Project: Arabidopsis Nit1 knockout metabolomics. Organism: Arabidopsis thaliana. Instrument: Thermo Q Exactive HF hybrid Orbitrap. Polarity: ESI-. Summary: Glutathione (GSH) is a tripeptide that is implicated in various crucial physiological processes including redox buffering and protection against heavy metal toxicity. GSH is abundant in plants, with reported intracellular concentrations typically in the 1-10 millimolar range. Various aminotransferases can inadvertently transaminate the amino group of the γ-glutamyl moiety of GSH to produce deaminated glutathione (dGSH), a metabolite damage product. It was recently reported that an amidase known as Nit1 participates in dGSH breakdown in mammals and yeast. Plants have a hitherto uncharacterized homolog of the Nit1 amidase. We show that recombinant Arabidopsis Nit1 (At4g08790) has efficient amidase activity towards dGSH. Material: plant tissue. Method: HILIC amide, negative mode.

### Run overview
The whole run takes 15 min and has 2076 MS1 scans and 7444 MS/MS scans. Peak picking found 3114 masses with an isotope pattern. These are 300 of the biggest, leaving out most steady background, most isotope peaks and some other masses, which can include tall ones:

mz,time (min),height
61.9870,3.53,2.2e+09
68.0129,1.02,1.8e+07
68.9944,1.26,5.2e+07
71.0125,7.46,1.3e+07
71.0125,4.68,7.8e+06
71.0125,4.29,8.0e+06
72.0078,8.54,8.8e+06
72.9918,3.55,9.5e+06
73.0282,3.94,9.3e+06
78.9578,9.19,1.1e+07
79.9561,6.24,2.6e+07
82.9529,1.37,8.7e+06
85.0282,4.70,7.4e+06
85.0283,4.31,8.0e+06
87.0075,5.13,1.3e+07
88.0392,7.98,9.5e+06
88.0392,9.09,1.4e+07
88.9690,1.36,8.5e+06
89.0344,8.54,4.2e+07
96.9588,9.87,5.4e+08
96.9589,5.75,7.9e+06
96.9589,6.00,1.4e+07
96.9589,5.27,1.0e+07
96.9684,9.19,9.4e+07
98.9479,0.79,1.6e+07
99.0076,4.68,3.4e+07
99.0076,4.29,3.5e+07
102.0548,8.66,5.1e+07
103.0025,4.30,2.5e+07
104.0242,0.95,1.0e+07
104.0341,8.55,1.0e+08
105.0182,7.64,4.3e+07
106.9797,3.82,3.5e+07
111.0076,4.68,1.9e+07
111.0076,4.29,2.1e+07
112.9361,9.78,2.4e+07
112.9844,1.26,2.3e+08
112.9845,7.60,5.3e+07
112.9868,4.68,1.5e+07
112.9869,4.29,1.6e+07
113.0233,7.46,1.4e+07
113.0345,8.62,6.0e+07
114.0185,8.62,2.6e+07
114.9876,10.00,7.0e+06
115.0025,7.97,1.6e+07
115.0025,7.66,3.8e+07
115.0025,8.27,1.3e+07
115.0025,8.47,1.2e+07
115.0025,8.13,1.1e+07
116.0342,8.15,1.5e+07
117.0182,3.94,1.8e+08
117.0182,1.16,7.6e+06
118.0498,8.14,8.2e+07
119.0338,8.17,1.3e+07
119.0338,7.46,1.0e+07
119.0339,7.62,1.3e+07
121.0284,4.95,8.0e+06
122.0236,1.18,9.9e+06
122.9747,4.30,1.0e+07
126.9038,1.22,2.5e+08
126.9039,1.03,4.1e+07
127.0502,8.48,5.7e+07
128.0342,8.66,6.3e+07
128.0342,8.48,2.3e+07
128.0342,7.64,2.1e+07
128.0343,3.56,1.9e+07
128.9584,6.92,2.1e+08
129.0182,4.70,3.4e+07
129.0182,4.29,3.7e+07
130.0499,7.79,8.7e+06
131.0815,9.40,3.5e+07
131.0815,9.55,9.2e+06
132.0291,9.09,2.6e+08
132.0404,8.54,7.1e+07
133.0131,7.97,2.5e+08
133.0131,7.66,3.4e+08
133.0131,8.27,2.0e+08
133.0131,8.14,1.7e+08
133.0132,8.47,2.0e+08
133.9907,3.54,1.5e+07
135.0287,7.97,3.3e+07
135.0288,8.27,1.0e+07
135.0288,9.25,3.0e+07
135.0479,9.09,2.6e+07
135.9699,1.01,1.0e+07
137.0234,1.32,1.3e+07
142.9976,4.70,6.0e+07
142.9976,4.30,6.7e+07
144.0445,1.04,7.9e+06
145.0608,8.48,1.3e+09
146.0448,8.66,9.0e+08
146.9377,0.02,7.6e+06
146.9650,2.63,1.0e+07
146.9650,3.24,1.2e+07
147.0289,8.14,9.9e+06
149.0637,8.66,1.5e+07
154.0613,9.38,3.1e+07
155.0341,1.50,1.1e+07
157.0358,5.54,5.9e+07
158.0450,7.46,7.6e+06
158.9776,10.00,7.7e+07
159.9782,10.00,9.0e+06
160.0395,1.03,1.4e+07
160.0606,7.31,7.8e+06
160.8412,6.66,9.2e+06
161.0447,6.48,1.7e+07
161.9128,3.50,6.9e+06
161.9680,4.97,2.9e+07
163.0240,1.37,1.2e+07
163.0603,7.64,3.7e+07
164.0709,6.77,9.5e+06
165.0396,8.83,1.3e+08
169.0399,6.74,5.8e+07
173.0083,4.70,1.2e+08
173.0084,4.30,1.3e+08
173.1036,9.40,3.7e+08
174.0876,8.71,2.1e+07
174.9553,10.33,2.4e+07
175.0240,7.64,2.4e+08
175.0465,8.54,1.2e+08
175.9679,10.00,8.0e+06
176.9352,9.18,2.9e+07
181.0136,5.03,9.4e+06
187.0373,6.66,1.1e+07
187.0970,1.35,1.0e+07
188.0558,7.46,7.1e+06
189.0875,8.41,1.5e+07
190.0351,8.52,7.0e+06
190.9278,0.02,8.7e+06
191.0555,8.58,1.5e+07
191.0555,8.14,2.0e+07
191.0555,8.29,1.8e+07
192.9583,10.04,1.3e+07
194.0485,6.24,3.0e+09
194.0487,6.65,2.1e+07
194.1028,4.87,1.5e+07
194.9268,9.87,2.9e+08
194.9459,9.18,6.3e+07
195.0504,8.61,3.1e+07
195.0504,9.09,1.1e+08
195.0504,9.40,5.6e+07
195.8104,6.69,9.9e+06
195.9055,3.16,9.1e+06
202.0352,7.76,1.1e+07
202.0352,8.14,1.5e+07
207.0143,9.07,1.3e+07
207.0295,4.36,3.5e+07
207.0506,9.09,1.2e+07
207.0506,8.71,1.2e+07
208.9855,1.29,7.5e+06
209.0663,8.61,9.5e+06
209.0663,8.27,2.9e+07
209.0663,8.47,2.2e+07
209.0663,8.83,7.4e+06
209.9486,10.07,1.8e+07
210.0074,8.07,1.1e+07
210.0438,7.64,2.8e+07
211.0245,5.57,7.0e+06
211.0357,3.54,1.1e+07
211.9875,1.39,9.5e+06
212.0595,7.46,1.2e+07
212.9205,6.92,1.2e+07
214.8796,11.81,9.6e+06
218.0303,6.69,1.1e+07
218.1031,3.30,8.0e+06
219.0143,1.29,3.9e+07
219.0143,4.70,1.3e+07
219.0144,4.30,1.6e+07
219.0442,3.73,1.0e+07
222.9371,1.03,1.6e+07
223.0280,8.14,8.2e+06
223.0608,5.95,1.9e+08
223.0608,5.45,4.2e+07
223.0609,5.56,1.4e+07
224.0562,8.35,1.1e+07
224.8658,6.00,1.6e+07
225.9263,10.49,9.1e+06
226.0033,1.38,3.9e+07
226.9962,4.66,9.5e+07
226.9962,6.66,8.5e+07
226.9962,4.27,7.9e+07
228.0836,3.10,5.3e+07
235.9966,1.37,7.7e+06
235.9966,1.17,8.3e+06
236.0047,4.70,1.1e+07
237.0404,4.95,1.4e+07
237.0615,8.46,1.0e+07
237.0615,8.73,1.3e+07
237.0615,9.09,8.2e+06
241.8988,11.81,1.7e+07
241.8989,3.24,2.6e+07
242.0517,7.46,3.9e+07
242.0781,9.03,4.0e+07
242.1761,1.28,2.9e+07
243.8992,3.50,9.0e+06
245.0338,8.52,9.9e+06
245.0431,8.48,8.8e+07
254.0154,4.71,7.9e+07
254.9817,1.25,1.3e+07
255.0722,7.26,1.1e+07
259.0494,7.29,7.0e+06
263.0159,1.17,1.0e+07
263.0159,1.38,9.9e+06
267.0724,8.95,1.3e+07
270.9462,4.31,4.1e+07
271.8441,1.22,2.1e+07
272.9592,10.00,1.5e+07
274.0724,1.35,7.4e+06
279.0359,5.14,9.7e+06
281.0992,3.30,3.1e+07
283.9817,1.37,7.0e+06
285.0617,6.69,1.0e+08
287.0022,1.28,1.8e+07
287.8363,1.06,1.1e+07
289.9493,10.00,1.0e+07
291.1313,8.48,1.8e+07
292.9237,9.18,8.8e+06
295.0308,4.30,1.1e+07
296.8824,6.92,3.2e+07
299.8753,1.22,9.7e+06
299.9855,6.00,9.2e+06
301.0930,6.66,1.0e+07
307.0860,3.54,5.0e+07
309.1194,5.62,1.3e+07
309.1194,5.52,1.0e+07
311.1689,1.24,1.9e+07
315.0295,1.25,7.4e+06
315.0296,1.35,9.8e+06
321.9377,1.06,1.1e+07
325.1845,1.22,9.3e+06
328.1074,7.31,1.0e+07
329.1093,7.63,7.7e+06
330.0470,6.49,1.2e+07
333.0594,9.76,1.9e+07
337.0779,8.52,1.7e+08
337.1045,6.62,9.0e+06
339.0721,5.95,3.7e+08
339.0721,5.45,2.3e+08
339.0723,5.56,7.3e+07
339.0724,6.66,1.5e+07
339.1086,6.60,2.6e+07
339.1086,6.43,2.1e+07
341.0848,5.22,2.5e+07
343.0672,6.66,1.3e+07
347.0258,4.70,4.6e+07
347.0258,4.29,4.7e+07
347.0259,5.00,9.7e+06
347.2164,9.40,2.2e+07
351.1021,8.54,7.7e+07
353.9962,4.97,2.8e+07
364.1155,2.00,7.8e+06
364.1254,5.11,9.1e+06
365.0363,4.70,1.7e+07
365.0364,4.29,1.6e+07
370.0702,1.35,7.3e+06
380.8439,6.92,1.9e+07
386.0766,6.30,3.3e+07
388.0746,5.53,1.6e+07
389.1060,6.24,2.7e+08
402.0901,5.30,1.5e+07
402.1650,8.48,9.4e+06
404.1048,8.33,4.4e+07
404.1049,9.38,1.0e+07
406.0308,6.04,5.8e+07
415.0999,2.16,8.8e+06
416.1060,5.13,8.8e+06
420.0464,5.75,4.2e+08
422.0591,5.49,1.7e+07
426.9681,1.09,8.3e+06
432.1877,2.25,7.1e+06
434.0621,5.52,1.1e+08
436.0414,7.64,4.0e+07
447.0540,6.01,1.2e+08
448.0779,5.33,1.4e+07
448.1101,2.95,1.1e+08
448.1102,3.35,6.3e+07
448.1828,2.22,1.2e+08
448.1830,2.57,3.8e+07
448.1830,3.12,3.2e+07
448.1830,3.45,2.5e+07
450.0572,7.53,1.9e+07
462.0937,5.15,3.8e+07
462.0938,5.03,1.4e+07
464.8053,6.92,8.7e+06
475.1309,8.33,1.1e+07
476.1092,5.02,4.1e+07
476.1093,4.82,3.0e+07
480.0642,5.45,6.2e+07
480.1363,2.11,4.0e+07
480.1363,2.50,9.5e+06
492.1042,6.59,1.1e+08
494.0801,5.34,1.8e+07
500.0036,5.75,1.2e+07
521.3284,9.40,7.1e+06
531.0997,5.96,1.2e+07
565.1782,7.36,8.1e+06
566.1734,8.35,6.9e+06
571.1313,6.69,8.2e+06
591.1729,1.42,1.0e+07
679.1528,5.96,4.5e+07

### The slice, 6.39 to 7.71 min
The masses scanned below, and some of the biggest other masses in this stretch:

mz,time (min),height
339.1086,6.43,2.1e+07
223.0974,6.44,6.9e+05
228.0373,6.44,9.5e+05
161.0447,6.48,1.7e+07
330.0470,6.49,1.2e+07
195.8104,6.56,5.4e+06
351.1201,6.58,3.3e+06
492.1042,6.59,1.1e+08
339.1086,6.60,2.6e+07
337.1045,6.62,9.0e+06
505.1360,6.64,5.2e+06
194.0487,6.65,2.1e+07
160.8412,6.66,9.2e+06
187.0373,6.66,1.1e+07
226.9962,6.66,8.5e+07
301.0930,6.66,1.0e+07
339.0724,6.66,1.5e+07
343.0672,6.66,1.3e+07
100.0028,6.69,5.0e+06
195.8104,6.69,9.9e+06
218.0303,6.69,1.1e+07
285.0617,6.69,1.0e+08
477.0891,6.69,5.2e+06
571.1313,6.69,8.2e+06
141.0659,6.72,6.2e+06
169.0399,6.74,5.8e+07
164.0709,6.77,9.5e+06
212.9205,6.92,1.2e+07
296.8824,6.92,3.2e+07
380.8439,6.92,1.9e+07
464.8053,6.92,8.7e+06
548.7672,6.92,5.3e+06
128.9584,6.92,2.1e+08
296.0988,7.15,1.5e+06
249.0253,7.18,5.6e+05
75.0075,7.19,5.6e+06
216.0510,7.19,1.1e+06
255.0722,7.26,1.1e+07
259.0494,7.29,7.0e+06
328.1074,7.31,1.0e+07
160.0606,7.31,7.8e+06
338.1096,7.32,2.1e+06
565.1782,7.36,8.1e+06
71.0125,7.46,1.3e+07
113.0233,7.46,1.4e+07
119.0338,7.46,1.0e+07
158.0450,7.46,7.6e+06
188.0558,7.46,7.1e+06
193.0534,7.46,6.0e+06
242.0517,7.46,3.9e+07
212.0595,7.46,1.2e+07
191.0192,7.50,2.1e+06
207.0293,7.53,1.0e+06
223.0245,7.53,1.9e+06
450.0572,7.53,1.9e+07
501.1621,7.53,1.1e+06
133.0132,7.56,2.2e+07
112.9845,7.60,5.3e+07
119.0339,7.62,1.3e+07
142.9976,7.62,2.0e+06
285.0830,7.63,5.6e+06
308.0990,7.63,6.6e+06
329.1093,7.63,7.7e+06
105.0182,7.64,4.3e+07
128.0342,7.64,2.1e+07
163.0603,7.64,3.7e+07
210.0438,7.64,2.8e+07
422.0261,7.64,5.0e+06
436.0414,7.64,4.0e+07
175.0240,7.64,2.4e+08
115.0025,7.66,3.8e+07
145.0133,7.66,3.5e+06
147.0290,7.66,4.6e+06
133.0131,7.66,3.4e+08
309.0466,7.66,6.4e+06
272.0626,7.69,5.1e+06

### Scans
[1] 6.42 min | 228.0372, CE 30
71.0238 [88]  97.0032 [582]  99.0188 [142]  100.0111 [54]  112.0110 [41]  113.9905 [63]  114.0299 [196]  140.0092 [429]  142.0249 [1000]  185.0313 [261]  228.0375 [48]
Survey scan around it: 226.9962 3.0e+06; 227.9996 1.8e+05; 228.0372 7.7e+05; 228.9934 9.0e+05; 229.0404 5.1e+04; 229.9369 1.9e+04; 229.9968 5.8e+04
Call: Tentative composition C6H6N5O5-. (p = 0.71).
Assigned peaks:
- 71.0238 C2H3N2O-
- 97.0032 C3HN2O2-
- 99.0188 C3H3N2O2-
- 114.0299 C3H4N3O2-
- 140.0092 C4H2N3O3-
- 142.0249 C4H4N3O3-
- 185.0313 C5H5N4O4-
- 228.0375 C6H6N5O5- precursor

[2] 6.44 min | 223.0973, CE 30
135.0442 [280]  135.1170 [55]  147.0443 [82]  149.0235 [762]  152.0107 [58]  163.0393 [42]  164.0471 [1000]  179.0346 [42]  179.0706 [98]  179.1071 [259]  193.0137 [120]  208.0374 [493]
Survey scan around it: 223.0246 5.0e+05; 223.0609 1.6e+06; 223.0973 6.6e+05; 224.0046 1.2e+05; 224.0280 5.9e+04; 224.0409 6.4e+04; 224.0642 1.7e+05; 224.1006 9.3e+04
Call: Likely formula C12H16O4 ([M-H]-, ion C12H15O4-). (p = 0.98).
Assigned peaks:
- 135.0442 C8H7O2-
- 135.1170 C10H15-
- 147.0443 C9H7O2-
- 149.0235 C8H5O3-
- 163.0393 C9H7O3-
- 164.0471 C9H8O3-•
- 179.0346 C9H7O4-
- 179.0706 C10H11O3-
- 179.1071 C11H15O2-

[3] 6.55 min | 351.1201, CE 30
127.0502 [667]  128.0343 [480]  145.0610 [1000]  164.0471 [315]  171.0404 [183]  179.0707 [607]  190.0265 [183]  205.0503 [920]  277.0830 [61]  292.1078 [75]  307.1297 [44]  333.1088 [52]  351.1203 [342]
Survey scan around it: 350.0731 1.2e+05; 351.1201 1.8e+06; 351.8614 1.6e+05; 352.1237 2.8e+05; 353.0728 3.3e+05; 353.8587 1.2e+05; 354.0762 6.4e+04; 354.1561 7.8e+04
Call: Ion formula C16H19N2O7-; adduct and structure open. (p = 1.00).
Assigned peaks:
- 127.0502 C5H7N2O2-
- 128.0343 C5H6NO3-
- 145.0610 C5H9N2O3-
- 164.0471 C9H8O3-•
- 171.0404 C6H7N2O4-
- 179.0707 C10H11O3-
- 190.0265 C10H6O4-•
- 205.0503 C11H9O4-
- 333.1088 C16H17N2O6-
- 351.1203 C16H19N2O7- precursor

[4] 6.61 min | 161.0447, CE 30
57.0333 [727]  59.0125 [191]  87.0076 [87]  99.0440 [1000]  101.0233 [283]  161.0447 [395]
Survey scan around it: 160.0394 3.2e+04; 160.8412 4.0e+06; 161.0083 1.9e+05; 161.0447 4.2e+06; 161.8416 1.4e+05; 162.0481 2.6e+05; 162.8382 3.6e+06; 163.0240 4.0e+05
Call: Ion formula C6H9O5-; adduct and structure open. (p = 1.00).
Assigned peaks:
- 57.0333 C3H5O-
- 59.0125 C2H3O2-
- 87.0076 C3H3O3-
- 99.0440 C5H7O2-
- 101.0233 C4H5O3-
- 161.0447 C6H9O5- precursor

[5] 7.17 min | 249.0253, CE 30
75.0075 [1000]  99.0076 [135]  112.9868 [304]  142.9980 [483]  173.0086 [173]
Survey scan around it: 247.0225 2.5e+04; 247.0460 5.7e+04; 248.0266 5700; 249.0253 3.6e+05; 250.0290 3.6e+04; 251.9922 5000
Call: Likely formula C8H10O9 ([M-H]-, ion C8H9O9-). (p = 0.84).
Candidates for C8H10O9 [M-H]-, with the chance of each:
- bis(2-hydroxyacetyl) 2-hydroxybutanedioate, O=C(CO)OC(=O)CC(O)C(=O)OC(=O)CO, p=12%
- not listed, p=88%
Assigned peaks:
- 75.0075 C2H3O3-
- 99.0076 C4H3O3-
- 112.9868 C4HO4-
- 142.9980 C5H3O5-
- 173.0086 C6H5O6-

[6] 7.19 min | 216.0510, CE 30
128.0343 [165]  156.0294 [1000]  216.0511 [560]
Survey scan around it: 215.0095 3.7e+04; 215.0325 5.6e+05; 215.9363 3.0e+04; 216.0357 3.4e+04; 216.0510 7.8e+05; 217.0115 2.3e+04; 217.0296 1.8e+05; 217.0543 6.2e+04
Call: Ion formula C8H10NO6-; adduct and structure open. (p = 0.96).
Assigned peaks:
- 128.0343 C5H6NO3-
- 156.0294 C6H6NO4-
- 216.0511 C8H10NO6- precursor

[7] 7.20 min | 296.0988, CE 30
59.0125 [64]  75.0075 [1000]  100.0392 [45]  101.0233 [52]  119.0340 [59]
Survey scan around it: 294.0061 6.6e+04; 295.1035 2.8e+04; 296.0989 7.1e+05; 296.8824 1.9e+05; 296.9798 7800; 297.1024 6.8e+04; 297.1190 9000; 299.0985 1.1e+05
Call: Ion formula C10H18NO9-; adduct and structure open. (p = 0.99).
Assigned peaks:
- 59.0125 C2H3O2-
- 75.0075 C2H3O3-
- 100.0392 C4H6NO2-
- 101.0233 C4H5O3-
- 119.0340 C4H7O4-

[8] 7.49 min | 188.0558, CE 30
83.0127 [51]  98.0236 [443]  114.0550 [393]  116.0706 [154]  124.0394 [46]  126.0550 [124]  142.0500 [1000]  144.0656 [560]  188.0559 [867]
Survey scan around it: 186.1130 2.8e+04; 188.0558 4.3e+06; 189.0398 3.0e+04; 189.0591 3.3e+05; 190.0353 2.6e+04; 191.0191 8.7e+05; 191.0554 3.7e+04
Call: Ion formula C7H10NO5-; adduct and structure open. (p = 0.99).
Assigned peaks:
- 83.0127 C4H3O2-
- 98.0236 C4H4NO2-
- 114.0550 C5H8NO2-
- 116.0706 C5H10NO2-
- 124.0394 C6H6NO2-
- 126.0550 C6H8NO2-
- 142.0500 C6H8NO3-
- 144.0656 C6H10NO3-
- 188.0559 C7H10NO5- precursor

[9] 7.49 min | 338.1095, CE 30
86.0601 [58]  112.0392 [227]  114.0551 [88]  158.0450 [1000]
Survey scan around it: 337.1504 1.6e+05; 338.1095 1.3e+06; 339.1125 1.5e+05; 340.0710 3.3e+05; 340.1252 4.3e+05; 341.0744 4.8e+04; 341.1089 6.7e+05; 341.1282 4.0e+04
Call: Formula only (level 4): C12H21NO10, [M-H]-.
Assigned peaks:
- 86.0601 C4H8NO-
- 112.0392 C5H6NO2-
- 114.0551 C5H8NO2-
- 158.0450 C6H8NO4-

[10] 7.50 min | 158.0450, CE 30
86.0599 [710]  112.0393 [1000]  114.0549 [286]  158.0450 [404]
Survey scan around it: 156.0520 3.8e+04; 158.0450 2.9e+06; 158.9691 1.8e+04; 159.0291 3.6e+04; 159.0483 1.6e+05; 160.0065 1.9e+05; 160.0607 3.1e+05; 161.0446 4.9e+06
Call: Ion formula C6H8NO4-; adduct and structure open. (p = 1.00).
Assigned peaks:
- 86.0599 C4H8NO-
- 112.0393 C5H6NO2-
- 114.0549 C5H8NO2-
- 158.0450 C6H8NO4- precursor

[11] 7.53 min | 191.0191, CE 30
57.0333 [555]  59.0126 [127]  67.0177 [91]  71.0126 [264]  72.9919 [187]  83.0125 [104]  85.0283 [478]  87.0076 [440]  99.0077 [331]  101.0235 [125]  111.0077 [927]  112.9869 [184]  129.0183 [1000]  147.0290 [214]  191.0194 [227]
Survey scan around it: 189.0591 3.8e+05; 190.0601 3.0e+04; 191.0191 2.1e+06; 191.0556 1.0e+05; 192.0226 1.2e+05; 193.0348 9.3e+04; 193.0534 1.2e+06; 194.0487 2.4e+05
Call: Ion formula C6H7O7-; adduct and structure open. (p = 0.96).
Assigned peaks:
- 57.0333 C3H5O-
- 59.0126 C2H3O2-
- 67.0177 C4H3O-
- 71.0126 C3H3O2-
- 72.9919 C2HO3-
- 83.0125 C4H3O2-
- 85.0283 C4H5O2-
- 87.0076 C3H3O3-
- 99.0077 C4H3O3-
- 101.0235 C4H5O3-
- 111.0077 C5H3O3-
- 112.9869 C4HO4-
- 129.0183 C5H5O4-
- 147.0290 C5H7O5-
- 191.0194 C6H7O7- precursor

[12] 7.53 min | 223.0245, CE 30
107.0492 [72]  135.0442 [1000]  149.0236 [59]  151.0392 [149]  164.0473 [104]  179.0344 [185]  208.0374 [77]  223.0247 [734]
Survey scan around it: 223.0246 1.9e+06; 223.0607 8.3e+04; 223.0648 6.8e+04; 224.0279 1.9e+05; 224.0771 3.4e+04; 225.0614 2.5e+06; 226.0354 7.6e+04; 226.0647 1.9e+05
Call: Likely formula C10H8O6 ([M-H]-, ion C10H7O6-). (p = 0.99).
Candidates for C10H8O6 [M-H]-, with the chance of each:
- O=C1OC(=O)C2CC3C(=O)OC(=O)C3CC12, p=17%
- CC12C(=O)OC(=O)C1C1(C)C(=O)OC(=O)C21, p=9%
- Herbaric acid, O=C(O)CC1OC(=O)c2c(O)cc(O)cc21, p=5%
- CC12C(=O)OC(=O)C1CC1C(=O)OC(=O)C12, p=3%
- not listed, p=66%
Assigned peaks:
- 107.0492 C7H7O-
- 135.0442 C8H7O2-
- 149.0236 C8H5O3-
- 151.0392 C8H7O3-
- 179.0344 C9H7O4-
- 223.0247 C10H7O6- precursor

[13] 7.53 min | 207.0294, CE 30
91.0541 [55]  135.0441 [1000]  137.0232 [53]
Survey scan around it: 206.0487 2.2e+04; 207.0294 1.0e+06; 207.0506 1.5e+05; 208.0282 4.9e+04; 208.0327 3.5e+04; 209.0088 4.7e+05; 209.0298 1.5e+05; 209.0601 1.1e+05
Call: Likely formula C10H8O5 ([M-H]-, ion C10H7O5-). (p = 0.98).
Assigned peaks:
- 91.0541 C7H7-
- 135.0441 C8H7O2-
- 137.0232 C7H5O3-

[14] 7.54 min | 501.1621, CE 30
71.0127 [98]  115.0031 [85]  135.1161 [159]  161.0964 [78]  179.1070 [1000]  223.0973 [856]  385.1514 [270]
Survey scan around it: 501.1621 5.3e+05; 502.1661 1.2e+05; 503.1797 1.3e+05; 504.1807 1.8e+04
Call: Likely formula C22H30O13 ([M-H]-, ion C22H29O13-). (p = 0.95).
Assigned peaks:
- 71.0127 C3H3O2-
- 115.0031 C4H3O4-
- 135.1161 C10H15-
- 161.0964 C11H13O-
- 179.1070 C11H15O2-
- 223.0973 C12H15O4-

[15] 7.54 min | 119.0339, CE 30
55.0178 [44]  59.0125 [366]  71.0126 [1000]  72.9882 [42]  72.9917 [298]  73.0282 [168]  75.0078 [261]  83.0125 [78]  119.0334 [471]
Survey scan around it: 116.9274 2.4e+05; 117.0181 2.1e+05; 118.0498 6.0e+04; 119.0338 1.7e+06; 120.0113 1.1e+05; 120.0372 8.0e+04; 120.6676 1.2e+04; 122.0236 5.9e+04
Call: Ion formula C4H7O4-; adduct and structure open. (p = 0.92).
Assigned peaks:
- 55.0178 C3H3O-
- 59.0125 C2H3O2-
- 71.0126 C3H3O2-
- 72.9917 C2HO3-
- 73.0282 C3H5O2-
- 75.0078 C2H3O3-
- 83.0125 C4H3O2-
- 119.0334 C4H7O4- precursor

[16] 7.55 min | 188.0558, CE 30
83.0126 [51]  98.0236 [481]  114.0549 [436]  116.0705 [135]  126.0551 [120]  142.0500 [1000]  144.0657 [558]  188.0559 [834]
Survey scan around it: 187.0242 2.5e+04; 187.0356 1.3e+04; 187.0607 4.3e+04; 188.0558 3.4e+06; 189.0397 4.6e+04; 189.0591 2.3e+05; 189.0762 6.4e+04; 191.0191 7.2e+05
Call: Ion formula C7H10NO5-; adduct and structure open. (p = 0.99).
Assigned peaks:
- 83.0126 C4H3O2-
- 98.0236 C4H4NO2-
- 114.0549 C5H8NO2-
- 116.0705 C5H10NO2-
- 126.0551 C6H8NO2-
- 142.0500 C6H8NO3-
- 144.0657 C6H10NO3-
- 188.0559 C7H10NO5- precursor

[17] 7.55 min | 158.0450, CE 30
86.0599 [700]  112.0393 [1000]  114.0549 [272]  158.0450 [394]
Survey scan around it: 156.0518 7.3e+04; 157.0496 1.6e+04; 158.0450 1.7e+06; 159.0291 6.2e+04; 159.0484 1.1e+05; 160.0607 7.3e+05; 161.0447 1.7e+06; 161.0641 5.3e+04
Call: Ion formula C6H8NO4-; adduct and structure open. (p = 1.00).
Assigned peaks:
- 86.0599 C4H8NO-
- 112.0393 C5H6NO2-
- 114.0549 C5H8NO2-
- 158.0450 C6H8NO4- precursor

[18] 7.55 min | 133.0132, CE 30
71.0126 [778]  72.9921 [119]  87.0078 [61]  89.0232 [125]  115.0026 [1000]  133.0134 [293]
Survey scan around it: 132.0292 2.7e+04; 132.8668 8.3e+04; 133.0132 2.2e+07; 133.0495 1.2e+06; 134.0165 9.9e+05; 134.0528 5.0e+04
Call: Neutral formula C4H6O5 ([M-H]-); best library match Malic acid, SMILES O=C(O)CC(O)C(=O)O.
Assigned peaks:
- 71.0126 C3H3O2-
- 72.9921 C2HO3-
- 87.0078 C3H3O3-
- 89.0232 C3H5O3-
- 115.0026 C4H3O4-
- 133.0134 C4H5O5- precursor

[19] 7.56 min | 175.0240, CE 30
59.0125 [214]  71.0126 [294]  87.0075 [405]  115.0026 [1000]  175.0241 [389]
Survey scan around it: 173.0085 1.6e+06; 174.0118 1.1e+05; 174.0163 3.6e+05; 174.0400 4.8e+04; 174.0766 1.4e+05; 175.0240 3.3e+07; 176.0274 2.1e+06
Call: C6H8O6, seen as [M-H]-. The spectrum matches Ascorbic acid, O=C1OC(C(O)CO)C(O)=C1O (MSI level 2). The spectrum does not separate it from OCC(O)c1oc(O)c(O)c1O.
Assigned peaks:
- 59.0125 C2H3O2-
- 71.0126 C3H3O2-
- 87.0075 C3H3O3-
- 115.0026 C4H3O4-
- 175.0241 C6H7O6- precursor

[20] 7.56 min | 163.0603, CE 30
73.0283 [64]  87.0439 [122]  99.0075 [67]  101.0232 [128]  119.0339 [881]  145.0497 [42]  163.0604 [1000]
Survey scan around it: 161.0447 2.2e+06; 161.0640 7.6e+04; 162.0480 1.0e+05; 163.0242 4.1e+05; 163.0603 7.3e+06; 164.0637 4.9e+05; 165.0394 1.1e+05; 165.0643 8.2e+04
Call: Tentative composition C6H11O5-. (p = 0.83).
Assigned peaks:
- 73.0283 C3H5O2-
- 87.0439 C4H7O2-
- 99.0075 C4H3O3-
- 101.0232 C4H5O3-
- 119.0339 C4H7O4-
- 145.0497 C6H9O4-
- 163.0604 C6H11O5- precursor

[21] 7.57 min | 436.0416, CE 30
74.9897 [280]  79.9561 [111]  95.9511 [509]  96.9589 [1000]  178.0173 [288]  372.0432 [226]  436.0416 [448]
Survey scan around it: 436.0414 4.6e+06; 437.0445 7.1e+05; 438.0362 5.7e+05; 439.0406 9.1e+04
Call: Putatively Glucoraphanin (C12H23NO10S3, [M-H]-): CS(=O)CCCCC(=NOS(=O)(=O)O)SC1OC(CO)C(O)C(O)C1O No standard was run, so an isomer is possible.
Assigned peaks:
- 74.9897 C2H3OS-
- 96.9589 HO4S- hydrogen sulfate
- 178.0173 C5H8NO4S-
- 436.0416 C12H22NO10S3- precursor

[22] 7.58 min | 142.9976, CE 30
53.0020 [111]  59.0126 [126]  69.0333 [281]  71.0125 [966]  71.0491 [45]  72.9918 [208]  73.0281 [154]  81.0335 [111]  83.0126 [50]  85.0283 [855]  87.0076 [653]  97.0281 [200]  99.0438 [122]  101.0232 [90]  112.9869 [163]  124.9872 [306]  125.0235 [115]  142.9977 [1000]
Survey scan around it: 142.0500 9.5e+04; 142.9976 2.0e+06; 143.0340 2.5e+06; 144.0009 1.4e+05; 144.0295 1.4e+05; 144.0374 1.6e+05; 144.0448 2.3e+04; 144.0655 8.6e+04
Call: Ion formula C5H3O5-; adduct and structure open. (p = 1.00).
Assigned peaks:
- 53.0020 C3HO-
- 59.0126 C2H3O2-
- 71.0125 C3H3O2-
- 72.9918 C2HO3-
- 87.0076 C3H3O3-
- 112.9869 C4HO4-
- 142.9977 C5H3O5- precursor

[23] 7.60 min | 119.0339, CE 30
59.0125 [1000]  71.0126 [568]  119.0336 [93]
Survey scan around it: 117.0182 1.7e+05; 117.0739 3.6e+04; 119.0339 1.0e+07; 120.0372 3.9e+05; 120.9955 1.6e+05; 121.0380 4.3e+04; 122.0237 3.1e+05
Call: Comes out with scan 20, which has this ion among its fragments, so it may be a piece broken off in the ion source. From this scan alone: Ion formula C4H7O4-; adduct and structure open. (p = 0.92).
Assigned peaks:
- 59.0125 C2H3O2-
- 71.0126 C3H3O2-
- 119.0336 C4H7O4- precursor

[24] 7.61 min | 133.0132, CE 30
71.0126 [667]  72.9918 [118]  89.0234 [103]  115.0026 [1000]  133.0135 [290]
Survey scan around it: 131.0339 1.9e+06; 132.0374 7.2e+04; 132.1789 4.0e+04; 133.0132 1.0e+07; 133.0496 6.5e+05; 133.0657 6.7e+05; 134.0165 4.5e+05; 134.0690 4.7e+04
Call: Neutral formula C4H6O5 ([M-H]-); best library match Malic acid, SMILES O=C(O)CC(O)C(=O)O.
Assigned peaks:
- 71.0126 C3H3O2-
- 72.9918 C2HO3-
- 89.0234 C3H5O3-
- 115.0026 C4H3O4-
- 133.0135 C4H5O5- precursor

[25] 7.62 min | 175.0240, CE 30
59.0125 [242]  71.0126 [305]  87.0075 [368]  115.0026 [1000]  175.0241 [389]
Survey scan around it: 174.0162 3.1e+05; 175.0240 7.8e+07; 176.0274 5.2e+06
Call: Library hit: Ascorbic acid; C6H8O6; [M-H]-; O=C1OC(C(O)CO)C(O)=C1O. The spectrum does not separate it from OCC(O)c1oc(O)c(O)c1O.
Assigned peaks:
- 59.0125 C2H3O2-
- 71.0126 C3H3O2-
- 87.0075 C3H3O3-
- 115.0026 C4H3O4-
- 175.0241 C6H7O6- precursor

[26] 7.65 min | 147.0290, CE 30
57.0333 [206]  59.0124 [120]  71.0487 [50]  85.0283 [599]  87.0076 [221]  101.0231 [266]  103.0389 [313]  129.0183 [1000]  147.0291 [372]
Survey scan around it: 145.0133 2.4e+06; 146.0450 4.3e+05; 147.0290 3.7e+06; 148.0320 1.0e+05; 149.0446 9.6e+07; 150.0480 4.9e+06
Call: Ion formula C5H7O5-; adduct and structure open. (p = 0.92).
Assigned peaks:
- 57.0333 C3H5O-
- 59.0124 C2H3O2-
- 85.0283 C4H5O2-
- 87.0076 C3H3O3-
- 101.0231 C4H5O3-
- 103.0389 C4H7O3-
- 129.0183 C5H5O4-
- 147.0291 C5H7O5- precursor

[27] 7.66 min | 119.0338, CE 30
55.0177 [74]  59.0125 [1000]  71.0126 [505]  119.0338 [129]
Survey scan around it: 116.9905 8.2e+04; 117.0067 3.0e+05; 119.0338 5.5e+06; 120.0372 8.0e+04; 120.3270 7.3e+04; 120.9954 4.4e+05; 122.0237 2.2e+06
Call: Appears at about the same time as scan 20, whose fragments include this mass, so it may be a piece formed before the scan. From this scan alone: Ion formula C4H7O4-; adduct and structure open. (p = 0.92).
Assigned peaks:
- 55.0177 C3H3O-
- 59.0125 C2H3O2-
- 71.0126 C3H3O2-
- 119.0338 C4H7O4- precursor

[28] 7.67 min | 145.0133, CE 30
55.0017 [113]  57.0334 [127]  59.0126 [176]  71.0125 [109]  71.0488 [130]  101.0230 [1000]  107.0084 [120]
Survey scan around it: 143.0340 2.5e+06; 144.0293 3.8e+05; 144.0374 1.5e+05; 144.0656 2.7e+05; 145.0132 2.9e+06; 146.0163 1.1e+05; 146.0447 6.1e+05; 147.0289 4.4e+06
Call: Ion formula C5H5O5-; adduct and structure open. (p = 1.00).
Assigned peaks:
- 57.0334 C3H5O-
- 59.0126 C2H3O2-
- 71.0125 C3H3O2-
- 101.0230 C4H5O3-

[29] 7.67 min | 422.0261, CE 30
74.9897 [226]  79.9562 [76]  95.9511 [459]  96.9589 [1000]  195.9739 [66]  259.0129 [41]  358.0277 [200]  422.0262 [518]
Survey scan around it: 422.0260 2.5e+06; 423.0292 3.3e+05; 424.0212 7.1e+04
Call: Putatively Glucoiberin (C11H21NO10S3, [M-H]-): CS(=O)CCCC(=NOS(=O)(=O)O)SC1OC(CO)C(O)C(O)C1O Regioisomers cannot be ruled out by MS2.
Assigned peaks:
- 74.9897 C2H3OS-
- 96.9589 HO4S- hydrogen sulfate
- 195.9739 C4H6NO4S2-
- 422.0262 C11H20NO10S3- precursor

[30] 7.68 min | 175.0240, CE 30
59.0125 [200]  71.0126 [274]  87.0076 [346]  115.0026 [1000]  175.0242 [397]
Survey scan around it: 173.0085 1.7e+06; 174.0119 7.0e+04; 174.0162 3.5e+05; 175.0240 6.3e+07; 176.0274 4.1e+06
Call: [M-H]-, C6H8O6, O=C1OC(C(O)CO)C(O)=C1O, Ascorbic acid [level 2] Alternative with the same formula: OCC(O)c1oc(O)c(O)c1O.
Assigned peaks:
- 59.0125 C2H3O2-
- 71.0126 C3H3O2-
- 87.0076 C3H3O3-
- 115.0026 C4H3O4-
- 175.0242 C6H7O6- precursor

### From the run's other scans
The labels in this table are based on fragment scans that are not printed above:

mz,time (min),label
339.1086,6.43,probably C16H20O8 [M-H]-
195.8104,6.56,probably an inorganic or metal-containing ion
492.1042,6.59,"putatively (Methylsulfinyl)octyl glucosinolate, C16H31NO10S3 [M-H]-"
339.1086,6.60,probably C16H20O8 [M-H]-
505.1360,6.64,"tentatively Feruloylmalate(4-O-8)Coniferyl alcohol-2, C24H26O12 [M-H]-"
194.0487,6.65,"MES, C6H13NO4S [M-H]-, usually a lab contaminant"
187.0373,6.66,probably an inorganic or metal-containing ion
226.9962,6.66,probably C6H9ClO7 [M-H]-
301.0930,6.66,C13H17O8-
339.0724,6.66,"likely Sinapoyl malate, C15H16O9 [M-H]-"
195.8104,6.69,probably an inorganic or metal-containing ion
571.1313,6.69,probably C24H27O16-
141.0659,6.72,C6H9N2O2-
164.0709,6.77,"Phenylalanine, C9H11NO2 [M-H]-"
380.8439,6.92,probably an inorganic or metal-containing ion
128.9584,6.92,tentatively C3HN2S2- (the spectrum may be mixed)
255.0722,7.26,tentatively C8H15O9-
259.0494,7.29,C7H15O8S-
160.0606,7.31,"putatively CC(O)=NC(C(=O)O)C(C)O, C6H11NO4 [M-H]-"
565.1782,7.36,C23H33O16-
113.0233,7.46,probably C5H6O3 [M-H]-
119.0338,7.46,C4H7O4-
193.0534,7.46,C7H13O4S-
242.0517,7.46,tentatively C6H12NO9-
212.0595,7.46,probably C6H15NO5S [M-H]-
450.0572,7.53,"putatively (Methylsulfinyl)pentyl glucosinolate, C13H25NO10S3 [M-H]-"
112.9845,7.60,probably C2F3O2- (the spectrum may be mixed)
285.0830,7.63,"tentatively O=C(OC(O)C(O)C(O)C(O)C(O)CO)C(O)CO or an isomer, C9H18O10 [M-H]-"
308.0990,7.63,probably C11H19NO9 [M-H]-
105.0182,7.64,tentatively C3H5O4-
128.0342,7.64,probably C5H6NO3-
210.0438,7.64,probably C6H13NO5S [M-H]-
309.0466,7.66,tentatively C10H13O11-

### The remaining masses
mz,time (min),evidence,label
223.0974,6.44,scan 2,probably C12H16O4 [M-H]-
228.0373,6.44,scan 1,tentatively C6H6N5O5-
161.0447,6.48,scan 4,C6H9O5-
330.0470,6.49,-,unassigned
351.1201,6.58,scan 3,C16H19N2O7-
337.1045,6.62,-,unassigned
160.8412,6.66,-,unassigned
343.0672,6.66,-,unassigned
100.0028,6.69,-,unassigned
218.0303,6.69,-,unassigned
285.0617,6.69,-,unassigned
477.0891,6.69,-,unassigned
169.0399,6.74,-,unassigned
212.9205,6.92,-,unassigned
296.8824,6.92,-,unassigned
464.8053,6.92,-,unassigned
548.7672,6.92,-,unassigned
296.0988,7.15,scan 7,C10H18NO9-
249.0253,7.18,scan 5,probably C8H10O9 [M-H]-
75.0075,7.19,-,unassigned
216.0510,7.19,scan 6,C8H10NO6-
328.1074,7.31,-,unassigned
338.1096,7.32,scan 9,probably C12H21NO10 [M-H]-
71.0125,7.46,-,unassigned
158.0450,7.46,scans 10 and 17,C6H8NO4-
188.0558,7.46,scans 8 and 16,C7H10NO5-
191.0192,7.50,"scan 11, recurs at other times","C6H7O7- (perhaps background, or a peak's tail)"
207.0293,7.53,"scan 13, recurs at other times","probably C10H8O5 [M-H]- (perhaps background, or a peak's tail)"
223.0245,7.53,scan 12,probably C10H8O6 [M-H]-
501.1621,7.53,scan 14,probably C22H30O13 [M-H]-
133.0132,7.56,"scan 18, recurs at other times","putatively Malic acid, C4H6O5 [M-H]- (perhaps background, or a peak's tail)"
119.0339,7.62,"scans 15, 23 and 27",C4H7O4-
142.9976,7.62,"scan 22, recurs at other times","C5H3O5- (perhaps background, or a peak's tail)"
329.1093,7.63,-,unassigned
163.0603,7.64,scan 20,tentatively C6H11O5-
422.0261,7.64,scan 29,"putatively Glucoiberin, C11H21NO10S3 [M-H]-"
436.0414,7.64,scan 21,"putatively Glucoraphanin, C12H23NO10S3 [M-H]-"
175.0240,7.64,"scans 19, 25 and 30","putatively Ascorbic acid or an isomer, C6H8O6 [M-H]-"
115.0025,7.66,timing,probably [M-H-H2O]- of the molecule that gives 133.0131 (putatively Malic acid)
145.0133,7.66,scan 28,C5H5O5-
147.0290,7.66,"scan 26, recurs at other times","C5H7O5- (perhaps background, or a peak's tail)"
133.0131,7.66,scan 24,"putatively Malic acid, C4H6O5 [M-H]-"
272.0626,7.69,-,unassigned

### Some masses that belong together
- At 7.66 min, 2 masses probably come from one molecule, putatively Malic acid (C4H6O5): 133.0131 [M-H]- and 115.0025 [M-H-H2O]-.